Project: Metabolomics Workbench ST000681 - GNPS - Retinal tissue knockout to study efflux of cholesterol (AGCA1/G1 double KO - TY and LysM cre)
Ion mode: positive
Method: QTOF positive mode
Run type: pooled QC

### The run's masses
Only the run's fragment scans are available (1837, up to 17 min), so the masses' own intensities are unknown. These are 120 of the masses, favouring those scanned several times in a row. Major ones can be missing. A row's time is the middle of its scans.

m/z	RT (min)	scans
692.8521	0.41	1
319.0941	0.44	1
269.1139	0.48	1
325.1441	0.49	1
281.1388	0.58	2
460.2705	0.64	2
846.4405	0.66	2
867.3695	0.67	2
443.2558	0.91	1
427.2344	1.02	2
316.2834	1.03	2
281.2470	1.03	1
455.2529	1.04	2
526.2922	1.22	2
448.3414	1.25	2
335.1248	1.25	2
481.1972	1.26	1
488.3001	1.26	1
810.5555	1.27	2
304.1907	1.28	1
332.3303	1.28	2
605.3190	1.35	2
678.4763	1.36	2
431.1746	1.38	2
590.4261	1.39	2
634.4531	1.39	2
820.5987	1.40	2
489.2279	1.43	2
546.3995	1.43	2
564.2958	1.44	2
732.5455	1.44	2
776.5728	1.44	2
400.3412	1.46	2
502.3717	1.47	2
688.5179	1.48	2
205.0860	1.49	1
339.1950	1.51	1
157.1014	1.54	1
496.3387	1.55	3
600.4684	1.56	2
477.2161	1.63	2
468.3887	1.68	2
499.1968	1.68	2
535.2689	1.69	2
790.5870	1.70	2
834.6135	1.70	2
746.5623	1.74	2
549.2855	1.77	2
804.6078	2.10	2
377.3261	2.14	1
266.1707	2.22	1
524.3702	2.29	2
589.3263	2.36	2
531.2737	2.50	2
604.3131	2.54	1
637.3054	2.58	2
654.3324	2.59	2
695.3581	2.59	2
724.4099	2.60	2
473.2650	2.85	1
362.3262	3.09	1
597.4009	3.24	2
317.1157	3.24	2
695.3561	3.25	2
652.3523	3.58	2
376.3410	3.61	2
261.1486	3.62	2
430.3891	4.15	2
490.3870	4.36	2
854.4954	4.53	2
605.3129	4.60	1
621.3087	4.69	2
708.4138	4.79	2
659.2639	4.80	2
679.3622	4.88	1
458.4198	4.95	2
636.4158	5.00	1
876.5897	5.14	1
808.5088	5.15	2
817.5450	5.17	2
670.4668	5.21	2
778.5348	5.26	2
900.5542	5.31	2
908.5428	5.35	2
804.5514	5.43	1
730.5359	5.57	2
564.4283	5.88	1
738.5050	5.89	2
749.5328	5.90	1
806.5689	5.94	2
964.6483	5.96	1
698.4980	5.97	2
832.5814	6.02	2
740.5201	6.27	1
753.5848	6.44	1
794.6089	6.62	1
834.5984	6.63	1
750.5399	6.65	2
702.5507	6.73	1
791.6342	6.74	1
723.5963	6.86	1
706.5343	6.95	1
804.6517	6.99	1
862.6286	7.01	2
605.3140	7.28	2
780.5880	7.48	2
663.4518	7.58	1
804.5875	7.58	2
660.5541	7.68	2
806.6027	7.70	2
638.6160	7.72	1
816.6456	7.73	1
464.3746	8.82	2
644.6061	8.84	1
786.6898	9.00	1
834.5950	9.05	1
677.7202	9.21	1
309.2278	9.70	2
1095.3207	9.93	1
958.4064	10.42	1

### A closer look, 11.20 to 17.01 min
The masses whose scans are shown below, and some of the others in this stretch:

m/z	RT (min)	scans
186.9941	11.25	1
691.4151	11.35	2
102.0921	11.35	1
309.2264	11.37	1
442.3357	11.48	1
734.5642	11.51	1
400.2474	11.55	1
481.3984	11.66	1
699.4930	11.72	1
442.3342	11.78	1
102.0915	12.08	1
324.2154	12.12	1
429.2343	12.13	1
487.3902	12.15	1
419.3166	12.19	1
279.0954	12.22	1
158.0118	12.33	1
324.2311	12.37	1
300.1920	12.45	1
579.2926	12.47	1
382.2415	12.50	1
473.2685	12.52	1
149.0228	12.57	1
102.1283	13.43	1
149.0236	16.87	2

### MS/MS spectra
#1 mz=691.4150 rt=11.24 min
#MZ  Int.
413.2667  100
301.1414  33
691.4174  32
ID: Fragments: 413.2667 C24H38NaO4+, 301.1414 C16H22NaO4+. Tentative composition C40H60NaO8+. Confidence 0.90.

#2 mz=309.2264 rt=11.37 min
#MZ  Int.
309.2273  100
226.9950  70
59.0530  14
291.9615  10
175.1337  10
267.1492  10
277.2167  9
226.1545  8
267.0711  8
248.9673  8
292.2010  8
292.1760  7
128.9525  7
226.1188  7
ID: Losses from the precursor: NH3 to 292.2010.

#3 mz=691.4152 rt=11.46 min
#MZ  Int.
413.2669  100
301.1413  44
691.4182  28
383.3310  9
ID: Tentative composition C40H60NaO8+. Confidence 0.90.

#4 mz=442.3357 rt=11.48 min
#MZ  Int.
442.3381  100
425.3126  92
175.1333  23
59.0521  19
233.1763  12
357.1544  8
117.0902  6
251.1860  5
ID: Losses from the precursor: NH3 to 425.3126. Assigned ions: 425.3126 C21H45O8+, 251.1860 C12H27O5+, 233.1763 C12H25O4+, 175.1333 C9H19O3+, 117.0902 C6H13O2+. Likely PPG (7), CC(O)COC(C)COC(C)COC(C)COC(C)COC(C)COC(C)CO or a close isomer (C21H44O8, [M+NH4]+). Confidence 0.76. Likely class: Organooxygen compounds.
Ranked candidates for C21H44O8 [M+NH4]+: PPG (7), CC(O)COC(C)COC(C)COC(C)COC(C)COC(C)COC(C)CO, p=32%; CC(O)COCC(C)OCC(C)OCC(C)OCC(C)OCC(C)OCC(C)O, p=7%; OCCCOCCCOCCCOCCCOCCCOCCCOCCCO, p=6%; none of these, p=55%

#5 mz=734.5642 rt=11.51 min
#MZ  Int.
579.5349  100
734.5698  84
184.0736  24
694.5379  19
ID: Peaks explained: 694.5379 C37H77NO8P+, 579.5349 C37H71O4+, 184.0736 C5H15NO4P+. Ion C40H81NO8P+, likely [M+H]+ of C40H80NO8P; structure open. Confidence 0.99. Likely class: Glycerophospholipids.

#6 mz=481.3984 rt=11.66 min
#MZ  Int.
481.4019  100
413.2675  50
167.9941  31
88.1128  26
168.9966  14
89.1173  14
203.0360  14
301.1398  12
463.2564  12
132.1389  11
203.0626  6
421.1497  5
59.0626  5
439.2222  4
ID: Low-mass fragments fit 132.1389 C7H18NO+, 88.1128 C5H14N+.

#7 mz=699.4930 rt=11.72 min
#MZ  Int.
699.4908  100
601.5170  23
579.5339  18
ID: Losses from the precursor: H3PO4 to 601.5170. Ion C37H73NaO8P+, likely [M+Na]+ of C37H73O8P; structure open. Confidence 0.80. Likely class: Glycerophospholipids.

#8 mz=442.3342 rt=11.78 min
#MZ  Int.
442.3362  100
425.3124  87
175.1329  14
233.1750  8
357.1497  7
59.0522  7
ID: Peaks explained: 425.3124 C21H45O8+, 233.1750 C12H25O4+, 175.1329 C9H19O3+. Likely PPG (7), CC(O)COC(C)COC(C)COC(C)COC(C)COC(C)COC(C)CO or a close isomer (C21H44O8, [M+NH4]+). Confidence 0.77. Likely class: Organooxygen compounds.
Ranked candidates for C21H44O8 [M+NH4]+: PPG (7), CC(O)COC(C)COC(C)COC(C)COC(C)COC(C)COC(C)CO, p=33%; CC(O)COCC(C)OCC(C)OCC(C)OCC(C)OCC(C)OCC(C)O, p=7%; OCCCOCCCOCCCOCCCOCCCOCCCOCCCO, p=6%; none of these, p=54%

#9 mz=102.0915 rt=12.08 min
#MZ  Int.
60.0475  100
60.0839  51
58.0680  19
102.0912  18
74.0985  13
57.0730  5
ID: Tentative composition C5H12NO+.

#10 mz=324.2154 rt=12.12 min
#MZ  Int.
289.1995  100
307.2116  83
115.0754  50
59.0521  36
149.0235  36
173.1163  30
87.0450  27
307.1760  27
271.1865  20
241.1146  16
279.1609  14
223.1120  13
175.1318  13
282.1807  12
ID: Low-mass fragments fit 87.0450 C4H7O2+.

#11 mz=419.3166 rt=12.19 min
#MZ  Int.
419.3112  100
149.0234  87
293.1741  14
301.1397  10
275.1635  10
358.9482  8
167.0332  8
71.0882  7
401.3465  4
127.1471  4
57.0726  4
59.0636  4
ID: Tentative formulas, best first: C26H43O4+ 0.22.

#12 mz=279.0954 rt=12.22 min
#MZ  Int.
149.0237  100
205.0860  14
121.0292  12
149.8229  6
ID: Tentative formulas, best first: C13H15N2O5+ 0.27.

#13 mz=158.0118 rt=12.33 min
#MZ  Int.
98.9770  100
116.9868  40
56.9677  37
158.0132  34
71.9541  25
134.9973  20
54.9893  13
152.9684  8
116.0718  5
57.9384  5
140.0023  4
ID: Reads as inorganic or metal-containing ion. Confidence 0.80.

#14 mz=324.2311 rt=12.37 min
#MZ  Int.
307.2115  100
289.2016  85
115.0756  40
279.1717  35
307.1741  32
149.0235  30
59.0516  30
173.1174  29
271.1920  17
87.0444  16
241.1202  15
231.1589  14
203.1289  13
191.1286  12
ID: Low-mass fragments fit 87.0444 C4H7O2+.

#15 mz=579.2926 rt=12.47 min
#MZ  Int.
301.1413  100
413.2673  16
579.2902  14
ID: The ion is C32H44NaO8+. Confidence 0.94.

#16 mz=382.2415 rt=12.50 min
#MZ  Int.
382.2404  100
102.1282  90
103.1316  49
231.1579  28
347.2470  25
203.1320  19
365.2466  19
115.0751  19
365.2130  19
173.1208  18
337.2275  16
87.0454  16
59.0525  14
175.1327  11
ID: Low-mass fragments fit 102.1282 C6H16N+.

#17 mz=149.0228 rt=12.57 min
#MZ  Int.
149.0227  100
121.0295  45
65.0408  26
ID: The ion is C8H5O3+. Confidence 1.00.

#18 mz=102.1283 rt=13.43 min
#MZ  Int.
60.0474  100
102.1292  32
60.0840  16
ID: Tentative composition C6H16N+. Some main peaks are unassigned, so the spectrum may be mixed.

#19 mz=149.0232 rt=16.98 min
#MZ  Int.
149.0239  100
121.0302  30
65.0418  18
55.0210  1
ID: Tentative composition C8H5O3+.

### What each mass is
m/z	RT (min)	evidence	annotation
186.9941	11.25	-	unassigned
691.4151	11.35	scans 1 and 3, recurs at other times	tentatively C40H60NaO8+ (perhaps background, or a peak's tail)
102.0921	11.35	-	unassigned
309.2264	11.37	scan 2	unassigned
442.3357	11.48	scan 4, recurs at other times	likely PPG (7) or an isomer, C21H44O8 [M+NH4]+, usually a lab contaminant (perhaps background, or a peak's tail)
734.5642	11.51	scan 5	probably C40H80NO8P [M+H]+
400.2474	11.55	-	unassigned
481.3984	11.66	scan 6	unassigned
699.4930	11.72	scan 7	probably C37H73O8P [M+Na]+
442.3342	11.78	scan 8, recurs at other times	likely PPG (7) or an isomer, C21H44O8 [M+NH4]+, usually a lab contaminant (perhaps background, or a peak's tail)
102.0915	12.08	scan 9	tentatively C5H12NO+
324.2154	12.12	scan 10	unassigned
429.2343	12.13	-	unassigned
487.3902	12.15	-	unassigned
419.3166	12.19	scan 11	unassigned
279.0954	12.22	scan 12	unassigned
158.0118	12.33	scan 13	probably an inorganic or metal-containing ion
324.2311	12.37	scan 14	unassigned
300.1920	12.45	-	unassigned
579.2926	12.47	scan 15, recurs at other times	C32H44NaO8+ (perhaps background, or a peak's tail)
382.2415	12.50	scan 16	unassigned
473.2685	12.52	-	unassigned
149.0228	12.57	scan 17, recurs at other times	C8H5O3+ (perhaps background, or a peak's tail)
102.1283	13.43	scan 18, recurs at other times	tentatively C6H16N+ (the spectrum may be mixed) (perhaps background, or a peak's tail)
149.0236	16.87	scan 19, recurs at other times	tentatively C8H5O3+ (perhaps background, or a peak's tail)